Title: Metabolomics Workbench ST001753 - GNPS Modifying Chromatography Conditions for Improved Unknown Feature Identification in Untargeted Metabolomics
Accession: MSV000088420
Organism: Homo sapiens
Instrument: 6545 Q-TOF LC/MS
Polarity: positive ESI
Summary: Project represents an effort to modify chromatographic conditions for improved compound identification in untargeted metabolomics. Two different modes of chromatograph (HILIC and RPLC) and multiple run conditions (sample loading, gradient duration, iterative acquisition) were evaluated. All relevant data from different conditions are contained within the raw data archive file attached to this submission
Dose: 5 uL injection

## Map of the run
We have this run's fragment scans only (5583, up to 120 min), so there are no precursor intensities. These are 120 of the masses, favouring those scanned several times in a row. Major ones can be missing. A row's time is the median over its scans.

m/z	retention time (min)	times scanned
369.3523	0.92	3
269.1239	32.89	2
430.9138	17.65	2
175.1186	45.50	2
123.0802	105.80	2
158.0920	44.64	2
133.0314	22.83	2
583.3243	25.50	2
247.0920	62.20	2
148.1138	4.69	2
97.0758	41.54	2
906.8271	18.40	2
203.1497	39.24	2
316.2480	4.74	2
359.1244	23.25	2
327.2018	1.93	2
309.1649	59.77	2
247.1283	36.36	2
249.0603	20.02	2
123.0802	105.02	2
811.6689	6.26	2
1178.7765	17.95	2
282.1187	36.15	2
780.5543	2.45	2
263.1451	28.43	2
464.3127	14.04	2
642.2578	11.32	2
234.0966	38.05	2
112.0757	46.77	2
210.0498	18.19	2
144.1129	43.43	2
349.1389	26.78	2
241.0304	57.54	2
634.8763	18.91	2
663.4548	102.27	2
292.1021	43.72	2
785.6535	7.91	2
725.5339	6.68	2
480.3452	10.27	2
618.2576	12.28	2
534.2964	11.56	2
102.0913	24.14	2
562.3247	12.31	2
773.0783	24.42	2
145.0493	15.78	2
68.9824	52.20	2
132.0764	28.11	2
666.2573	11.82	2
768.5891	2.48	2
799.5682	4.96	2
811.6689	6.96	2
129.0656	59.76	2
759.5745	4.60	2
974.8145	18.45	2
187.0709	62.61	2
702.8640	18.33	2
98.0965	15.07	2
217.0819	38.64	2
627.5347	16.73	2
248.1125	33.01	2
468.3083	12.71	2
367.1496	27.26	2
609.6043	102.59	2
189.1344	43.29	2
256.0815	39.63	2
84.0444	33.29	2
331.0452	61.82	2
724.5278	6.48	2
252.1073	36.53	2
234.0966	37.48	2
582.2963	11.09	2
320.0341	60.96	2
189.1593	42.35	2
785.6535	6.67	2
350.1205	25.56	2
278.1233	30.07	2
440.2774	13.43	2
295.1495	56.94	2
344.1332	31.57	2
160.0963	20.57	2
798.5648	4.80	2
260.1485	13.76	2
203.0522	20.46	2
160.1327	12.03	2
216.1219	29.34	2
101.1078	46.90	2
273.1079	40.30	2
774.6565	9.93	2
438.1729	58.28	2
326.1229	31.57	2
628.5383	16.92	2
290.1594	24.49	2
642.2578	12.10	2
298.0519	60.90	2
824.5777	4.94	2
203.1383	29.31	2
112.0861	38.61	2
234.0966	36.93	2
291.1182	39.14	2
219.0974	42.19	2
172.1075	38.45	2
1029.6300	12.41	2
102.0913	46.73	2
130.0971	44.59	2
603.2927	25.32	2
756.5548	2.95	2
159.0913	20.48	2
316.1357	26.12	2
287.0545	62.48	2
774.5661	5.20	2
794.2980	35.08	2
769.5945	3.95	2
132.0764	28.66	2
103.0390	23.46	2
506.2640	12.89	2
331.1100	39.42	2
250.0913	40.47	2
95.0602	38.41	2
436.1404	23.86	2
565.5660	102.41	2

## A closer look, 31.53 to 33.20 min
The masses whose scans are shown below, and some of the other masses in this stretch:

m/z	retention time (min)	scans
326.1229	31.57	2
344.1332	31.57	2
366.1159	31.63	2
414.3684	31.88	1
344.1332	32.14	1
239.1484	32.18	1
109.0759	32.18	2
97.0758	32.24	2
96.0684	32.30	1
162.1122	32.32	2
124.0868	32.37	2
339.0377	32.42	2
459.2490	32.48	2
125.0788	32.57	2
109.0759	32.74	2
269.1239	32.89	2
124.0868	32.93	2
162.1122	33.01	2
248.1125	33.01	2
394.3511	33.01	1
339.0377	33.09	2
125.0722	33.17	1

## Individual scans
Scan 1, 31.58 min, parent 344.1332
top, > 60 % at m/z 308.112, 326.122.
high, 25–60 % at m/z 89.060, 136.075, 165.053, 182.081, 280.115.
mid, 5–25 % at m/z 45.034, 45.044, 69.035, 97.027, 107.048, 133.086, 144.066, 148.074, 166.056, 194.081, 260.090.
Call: Likely formula C15H21NO8 ([M+H]+, ion C15H22NO8+). Confidence 0.93. Class: Carboxylic acids and derivatives.
Peaks: 326.122 = C15H20NO7+ loss of H2O; 308.112 = C15H18NO6+ loss of 2 H2O; 260.090 = C11H16O7+•; 194.081 = C10H12NO3+ loss of C5H10O5; 182.081 = C9H12NO3+ loss of C6H10O5; 165.053 = C9H9O3+ loss of C6H13NO5; 144.066 = C6H10NO3+; 136.075 = C8H10NO+; 133.086 = C6H13O3+; 107.048 = C7H7O+; 89.060 = C4H9O2+; 45.034 = C2H5O+
Structure candidates for C15H21NO8 [M+H]+, most likely first: N-(1-deoxy-fructopyranos-1-yl)-tyrosine betaine, O=C(O)C(Cc1ccc(O)cc1)NCC1(O)OCC(O)C(O)C1O: 0.15; N-Fructosyl tyrosine, O=C(O)C(Cc1ccc(O)cc1)NCC1(O)OC(CO)C(O)C1O: 0.11; O=C(O)C(Cc1ccc(O)cc1)NCC(=O)C(O)C(O)C(O)CO: 0.03; something else: 0.71

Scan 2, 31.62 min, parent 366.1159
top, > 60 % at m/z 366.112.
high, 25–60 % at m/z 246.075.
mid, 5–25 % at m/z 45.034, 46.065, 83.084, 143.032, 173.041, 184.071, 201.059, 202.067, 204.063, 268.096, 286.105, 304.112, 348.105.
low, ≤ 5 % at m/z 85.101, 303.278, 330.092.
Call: Appears at about the same time as scan 1, and together they fit one molecule, C15H21NO8, as [M+H]+ there and [M+Na]+ here. From this scan alone: Neutral losses: H2O to 348.105, C6H10O5 to 204.063. Fragments with one fitting formula: 85.101 C6H13+, 46.065 C2H8N+, 45.034 C2H5O+.

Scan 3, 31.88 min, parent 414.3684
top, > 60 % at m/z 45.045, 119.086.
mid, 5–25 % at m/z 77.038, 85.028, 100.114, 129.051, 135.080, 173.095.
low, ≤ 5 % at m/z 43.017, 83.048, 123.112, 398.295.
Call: Ranked ion formulas (unconfirmed): C23H48N3O3+ 0.70. Top candidate: [M+H]+ of C23H47N3O3. Assuming C23H48N3O3+: fragments: 173.095 C12H13O+, 135.080 C9H11O+, 119.086 C9H11+, 85.028 C4H5O2+, 77.038 C6H5+, 43.017 C2H3O+.

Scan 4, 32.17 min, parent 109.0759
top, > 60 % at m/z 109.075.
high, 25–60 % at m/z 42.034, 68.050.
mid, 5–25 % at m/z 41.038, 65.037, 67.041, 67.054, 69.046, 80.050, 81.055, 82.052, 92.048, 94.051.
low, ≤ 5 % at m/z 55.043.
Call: The ion is C6H9N2+. Confidence 1.00.
Peaks: 109.075 = C6H9N2+ precursor; 80.050 = C5H6N+ loss of CH3N; 69.046 = C3H5N2+ loss of C3H4; 68.050 = C4H6N+ loss of C2H3N; 67.054 = C5H7+ loss of CH2N2; 42.034 = C2H4N+ loss of C4H5N; 41.038 = C3H5+ loss of C3H4N2

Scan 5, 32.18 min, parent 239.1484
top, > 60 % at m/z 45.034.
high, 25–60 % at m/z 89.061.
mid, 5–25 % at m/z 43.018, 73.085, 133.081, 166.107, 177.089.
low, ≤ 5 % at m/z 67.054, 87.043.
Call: Likely pentaethylene glycol, OCCOCCOCCOCCOCCO or a close isomer (C10H22O6, [M+H]+). Confidence 0.78.
Peaks: 89.061 = C4H9O2+ loss of C6H14O4; 67.054 = C5H7+; 45.034 = C2H5O+ loss of C8H18O5; 43.018 = C2H3O+
Structure candidates for C10H22O6 [M+H]+, most likely first: pentaethylene glycol, OCCOCCOCCOCCOCCO: 0.37; something else: 0.63

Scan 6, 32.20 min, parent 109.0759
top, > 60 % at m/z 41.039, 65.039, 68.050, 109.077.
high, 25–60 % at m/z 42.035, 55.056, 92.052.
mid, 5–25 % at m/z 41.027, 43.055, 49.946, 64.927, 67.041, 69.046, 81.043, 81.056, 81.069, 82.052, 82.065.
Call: The ion is C6H9N2+. Confidence 1.00.
Peaks: 109.077 = C6H9N2+ precursor; 82.065 = C5H8N+ loss of HCN; 68.050 = C4H6N+ loss of C2H3N; 65.039 = C5H5+ loss of CH4N2; 43.055 = C3H7+ loss of C3H2N2; 42.035 = C2H4N+ loss of C4H5N; 41.039 = C3H5+ loss of C3H4N2

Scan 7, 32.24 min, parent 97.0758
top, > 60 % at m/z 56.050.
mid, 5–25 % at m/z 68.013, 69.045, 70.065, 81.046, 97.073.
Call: The ion is C5H9N2+. Confidence 1.00.
Peaks: 70.065 = C4H8N+ loss of HCN; 69.045 = C3H5N2+ loss of C2H4; 56.050 = C3H6N+ loss of C2H3N

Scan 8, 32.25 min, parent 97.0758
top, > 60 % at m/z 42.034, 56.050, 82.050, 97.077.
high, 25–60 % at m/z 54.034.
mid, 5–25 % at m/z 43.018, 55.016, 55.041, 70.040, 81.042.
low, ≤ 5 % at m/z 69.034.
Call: The ion is C5H9N2+. Confidence 1.00.
Peaks: 97.077 = C5H9N2+ precursor; 56.050 = C3H6N+ loss of C2H3N; 54.034 = C3H4N+ loss of C2H5N; 42.034 = C2H4N+ loss of C3H5N

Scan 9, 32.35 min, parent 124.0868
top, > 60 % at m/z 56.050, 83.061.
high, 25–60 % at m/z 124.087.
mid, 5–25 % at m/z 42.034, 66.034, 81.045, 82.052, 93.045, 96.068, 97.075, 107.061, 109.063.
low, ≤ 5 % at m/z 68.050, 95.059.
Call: The ion is C6H10N3+. Confidence 1.00.
Peaks: 124.087 = C6H10N3+ precursor; 107.061 = C6H7N2+ loss of NH3; 97.075 = C5H9N2+ loss of HCN; 95.059 = C5H7N2+ loss of CH3N; 93.045 = C5H5N2+ loss of CH5N; 83.061 = C4H7N2+ loss of C2H3N; 81.045 = C4H5N2+ loss of C2H5N; 68.050 = C4H6N+ loss of C2H4N2; 66.034 = C4H4N+ loss of C2H6N2; 56.050 = C3H6N+ loss of C3H4N2; 42.034 = C2H4N+ loss of C4H6N2

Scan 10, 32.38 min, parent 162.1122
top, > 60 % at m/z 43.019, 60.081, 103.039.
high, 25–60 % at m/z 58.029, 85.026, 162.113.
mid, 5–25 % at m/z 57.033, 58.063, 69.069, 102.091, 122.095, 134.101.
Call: The ion is C7H16NO3+. Confidence 1.00.
Peaks: 162.113 = C7H16NO3+ precursor; 103.039 = C4H7O3+ loss of C3H9N; 102.091 = C5H12NO+ loss of C2H4O2; 60.081 = C3H10N+ loss of C4H6O3; 58.029 = C2H4NO+ loss of C5H12O2; 57.033 = C3H5O+ loss of C4H11NO2; 43.019 = C2H3O+ loss of C5H13NO2

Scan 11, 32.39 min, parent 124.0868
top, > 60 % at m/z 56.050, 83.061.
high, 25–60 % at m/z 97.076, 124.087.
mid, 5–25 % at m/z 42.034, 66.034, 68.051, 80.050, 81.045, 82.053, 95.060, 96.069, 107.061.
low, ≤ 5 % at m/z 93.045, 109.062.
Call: The ion is C6H10N3+. Confidence 1.00.
Peaks: 124.087 = C6H10N3+ precursor; 107.061 = C6H7N2+ loss of NH3; 97.076 = C5H9N2+ loss of HCN; 95.060 = C5H7N2+ loss of CH3N; 93.045 = C5H5N2+ loss of CH5N; 83.061 = C4H7N2+ loss of C2H3N; 81.045 = C4H5N2+ loss of C2H5N; 80.050 = C5H6N+ loss of CH4N2; 66.034 = C4H4N+ loss of C2H6N2; 56.050 = C3H6N+ loss of C3H4N2; 42.034 = C2H4N+ loss of C4H6N2

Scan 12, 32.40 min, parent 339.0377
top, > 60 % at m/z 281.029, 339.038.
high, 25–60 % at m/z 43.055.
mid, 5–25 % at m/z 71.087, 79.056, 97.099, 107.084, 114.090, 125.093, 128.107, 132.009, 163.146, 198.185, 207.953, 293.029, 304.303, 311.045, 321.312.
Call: Fragments with one fitting formula: 43.055 C3H7+.

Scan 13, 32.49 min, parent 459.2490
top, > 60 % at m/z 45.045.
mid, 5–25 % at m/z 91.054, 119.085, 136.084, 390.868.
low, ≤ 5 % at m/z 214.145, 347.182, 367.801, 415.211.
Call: Fragments with one fitting formula: 119.085 C9H11+, 91.054 C7H7+.

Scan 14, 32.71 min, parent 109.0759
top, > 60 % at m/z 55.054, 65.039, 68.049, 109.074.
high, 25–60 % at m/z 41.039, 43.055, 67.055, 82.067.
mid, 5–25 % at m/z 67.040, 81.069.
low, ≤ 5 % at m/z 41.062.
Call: Ranked ion formulas (unconfirmed): C6H9N2+ 0.88. Top candidate: [M+H]+ of C6H8N2. Assuming C6H9N2+: peaks explained: 68.049 C4H6N+, 67.055 C5H7+, 65.039 C5H5+, 55.054 C4H7+, 41.039 C3H5+.

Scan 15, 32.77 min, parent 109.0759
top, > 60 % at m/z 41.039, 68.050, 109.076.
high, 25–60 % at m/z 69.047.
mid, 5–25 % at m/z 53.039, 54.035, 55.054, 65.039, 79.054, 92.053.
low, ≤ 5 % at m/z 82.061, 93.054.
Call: The ion is C6H9N2+. Confidence 1.00.
Peaks: 109.076 = C6H9N2+ precursor; 68.050 = C4H6N+ loss of C2H3N; 65.039 = C5H5+ loss of CH4N2; 55.054 = C4H7+ loss of C2H2N2; 53.039 = C4H5+ loss of C2H4N2; 41.039 = C3H5+ loss of C3H4N2

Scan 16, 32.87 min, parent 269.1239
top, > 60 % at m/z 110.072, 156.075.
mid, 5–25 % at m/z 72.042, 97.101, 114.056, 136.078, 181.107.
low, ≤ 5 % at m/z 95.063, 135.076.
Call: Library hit: N-Acetyl-L-carnosine; C11H16N4O4; [M+H]+; CC(=O)NCCC(=O)NC(Cc1cnc[nH]1)C(=O)O.

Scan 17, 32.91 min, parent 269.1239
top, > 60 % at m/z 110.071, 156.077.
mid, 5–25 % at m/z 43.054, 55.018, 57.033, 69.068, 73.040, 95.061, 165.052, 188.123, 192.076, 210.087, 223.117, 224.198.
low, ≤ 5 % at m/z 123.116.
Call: [M+H]+ of C11H16N4O4. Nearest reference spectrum N-Acetyl-L-carnosine, CC(=O)NCCC(=O)NC(Cc1cnc[nH]1)C(=O)O; the fit is partial, so an isomer is as likely.
Peaks: 210.087 = C9H12N3O3+ loss of C2H5NO; 192.076 = C9H10N3O2+ loss of C2H7NO2; 156.077 = C6H10N3O2+ loss of C5H7NO2; 110.071 = C5H8N3+ loss of C6H9NO4; 95.061 = C5H7N2+ loss of C6H10N2O4; 55.018 = C3H3O+

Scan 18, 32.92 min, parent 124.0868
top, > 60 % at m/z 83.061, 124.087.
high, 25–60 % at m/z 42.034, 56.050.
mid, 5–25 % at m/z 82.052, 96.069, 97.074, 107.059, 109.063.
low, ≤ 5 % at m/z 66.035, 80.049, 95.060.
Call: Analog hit: 2,3,5-Trimethylpyrazine | Cc1cnc(C)c(C)n1 | [M+H]+ | delta +0.9952 | +N -CH. That gives C6H9N3 ([M+H]+). The formula is firmer than the structure.
Peaks: 124.087 = C6H10N3+ precursor; 109.063 = C5H7N3+•; 95.060 = C5H7N2+ loss of CH3N; 83.061 = C4H7N2+ loss of C2H3N; 80.049 = C5H6N+ loss of CH4N2; 56.050 = C3H6N+ loss of C3H4N2; 42.034 = C2H4N+ loss of C4H6N2

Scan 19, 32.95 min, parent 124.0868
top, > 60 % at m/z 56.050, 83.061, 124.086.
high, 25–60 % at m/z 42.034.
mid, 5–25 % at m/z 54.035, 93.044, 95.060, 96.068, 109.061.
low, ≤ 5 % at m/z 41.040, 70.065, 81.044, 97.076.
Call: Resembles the [M+H]+ spectrum of 2,3,5-Trimethylpyrazine (Cc1cnc(C)c(C)n1, m/z 123.0917); the precursor differs by +N -CH. Formula C6H9N3, [M+H]+. The link is tentative.
Peaks: 124.086 = C6H10N3+ precursor; 97.076 = C5H9N2+ loss of HCN; 95.060 = C5H7N2+ loss of CH3N; 83.061 = C4H7N2+ loss of C2H3N; 81.044 = C4H5N2+ loss of C2H5N; 56.050 = C3H6N+ loss of C3H4N2; 54.035 = C3H4N+ loss of C3H6N2; 42.034 = C2H4N+ loss of C4H6N2

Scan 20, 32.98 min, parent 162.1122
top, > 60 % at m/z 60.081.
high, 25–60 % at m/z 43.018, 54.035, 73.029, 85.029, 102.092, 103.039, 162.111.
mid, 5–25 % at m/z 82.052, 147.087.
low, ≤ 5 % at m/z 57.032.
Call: The ion is C7H16NO3+. Confidence 1.00. Class: Organonitrogen compounds.
Peaks: 162.111 = C7H16NO3+ precursor; 103.039 = C4H7O3+ loss of C3H9N; 102.092 = C5H12NO+ loss of C2H4O2; 85.029 = C4H5O2+; 73.029 = C3H5O2+ loss of C4H11NO; 60.081 = C3H10N+ loss of C4H6O3; 43.018 = C2H3O+ loss of C5H13NO2

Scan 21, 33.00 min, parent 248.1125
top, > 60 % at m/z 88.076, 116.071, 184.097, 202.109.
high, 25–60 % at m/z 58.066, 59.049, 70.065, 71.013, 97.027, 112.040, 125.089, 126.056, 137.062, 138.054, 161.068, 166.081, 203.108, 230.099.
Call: The ion is C10H18NO6+. Confidence 0.97.
Peaks: 184.097 = C9H14NO3+ loss of CH2O2 + H2O; 138.054 = C7H8NO2+; 116.071 = C5H10NO2+ loss of C5H8O4; 112.040 = C5H6NO2+ loss of C5H12O4; 97.027 = C5H5O2+ loss of C5H13NO4; 88.076 = C4H10NO+ loss of C6H8O5; 71.013 = C3H3O2+ loss of C7H15NO4; 70.065 = C4H8N+ loss of C6H10O6; 59.049 = C3H7O+ loss of C7H11NO5; 58.066 = C3H8N+ loss of C7H10O6

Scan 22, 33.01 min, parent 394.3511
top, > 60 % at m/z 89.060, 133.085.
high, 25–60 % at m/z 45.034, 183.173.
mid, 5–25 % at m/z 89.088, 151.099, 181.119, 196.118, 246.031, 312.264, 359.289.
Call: Fragments with one fitting formula: 89.060 C4H9O2+, 45.034 C2H5O+.

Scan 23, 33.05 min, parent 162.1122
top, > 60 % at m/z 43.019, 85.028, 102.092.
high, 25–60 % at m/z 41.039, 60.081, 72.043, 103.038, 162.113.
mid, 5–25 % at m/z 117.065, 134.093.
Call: The ion is C7H16NO3+. Confidence 1.00. Class: Organonitrogen compounds.
Peaks: 162.113 = C7H16NO3+ precursor; 103.038 = C4H7O3+ loss of C3H9N; 102.092 = C5H12NO+ loss of C2H4O2; 85.028 = C4H5O2+; 60.081 = C3H10N+ loss of C4H6O3; 43.019 = C2H3O+ loss of C5H13NO2; 41.039 = C3H5+ loss of C4H11NO3

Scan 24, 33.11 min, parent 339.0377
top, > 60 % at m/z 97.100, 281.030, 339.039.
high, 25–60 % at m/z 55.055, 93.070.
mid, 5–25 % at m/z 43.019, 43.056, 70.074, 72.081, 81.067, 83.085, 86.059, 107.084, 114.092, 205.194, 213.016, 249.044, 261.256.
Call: Fragments with one fitting formula: 114.092 C6H12NO+, 97.100 C7H13+, 93.070 C7H9+, 83.085 C6H11+, 72.081 C4H10N+.

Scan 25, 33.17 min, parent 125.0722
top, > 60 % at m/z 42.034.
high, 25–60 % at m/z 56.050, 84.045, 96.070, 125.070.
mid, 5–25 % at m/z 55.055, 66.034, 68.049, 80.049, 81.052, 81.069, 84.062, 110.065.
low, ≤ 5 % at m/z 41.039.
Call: The ion is C6H9N2O+. Confidence 0.91.
Peaks: 125.070 = C6H9N2O+ precursor; 84.045 = C4H6NO+ loss of C2H3N; 80.049 = C5H6N+ loss of CH3NO; 68.049 = C4H6N+ loss of C2H3NO; 66.034 = C4H4N+ loss of C2H5NO; 56.050 = C3H6N+ loss of C3H3NO; 42.034 = C2H4N+ loss of C4H5NO; 41.039 = C3H5+ loss of C3H4N2O

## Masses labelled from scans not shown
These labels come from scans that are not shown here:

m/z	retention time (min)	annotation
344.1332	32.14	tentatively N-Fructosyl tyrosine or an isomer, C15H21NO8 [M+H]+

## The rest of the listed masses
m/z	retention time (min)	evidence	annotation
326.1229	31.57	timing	probably [M+H-H2O]+ of the molecule that gives 344.1332 (C15H21NO8)
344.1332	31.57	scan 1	probably C15H21NO8 [M+H]+
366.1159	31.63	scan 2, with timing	probably [M+Na]+ of the molecule that gives 344.1332 (C15H21NO8)
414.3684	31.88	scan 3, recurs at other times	no label (perhaps background, or a peak's tail)
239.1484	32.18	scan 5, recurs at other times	likely pentaethylene glycol or an isomer, C10H22O6 [M+H]+, usually a lab contaminant (perhaps background, or a peak's tail)
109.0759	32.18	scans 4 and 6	C6H9N2+
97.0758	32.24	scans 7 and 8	C5H9N2+
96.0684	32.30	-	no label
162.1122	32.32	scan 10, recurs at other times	C7H16NO3+ (perhaps background, or a peak's tail)
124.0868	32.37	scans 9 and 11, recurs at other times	C6H10N3+ (perhaps background, or a peak's tail)
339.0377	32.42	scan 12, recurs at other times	no label (perhaps background, or a peak's tail)
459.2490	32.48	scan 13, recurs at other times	no label (perhaps background, or a peak's tail)
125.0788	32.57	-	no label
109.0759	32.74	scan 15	C6H9N2+
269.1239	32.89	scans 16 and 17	putatively N-Acetyl-L-carnosine, C11H16N4O4 [M+H]+
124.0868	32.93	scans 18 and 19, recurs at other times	probably C6H9N3 [M+H]+ (perhaps background, or a peak's tail)
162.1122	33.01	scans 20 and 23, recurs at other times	C7H16NO3+ (perhaps background, or a peak's tail)
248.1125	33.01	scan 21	C10H18NO6+
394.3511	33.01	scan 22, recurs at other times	no label (perhaps background, or a peak's tail)
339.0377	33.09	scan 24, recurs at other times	no label (perhaps background, or a peak's tail)
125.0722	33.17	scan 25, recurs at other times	C6H9N2O+ (perhaps background, or a peak's tail)

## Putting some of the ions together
- At 31.57 min, 3 masses probably come from one molecule, C15H21NO8: 344.1332 [M+H]+, 366.1159 [M+Na]+ and 326.1229 [M+H-H2O]+.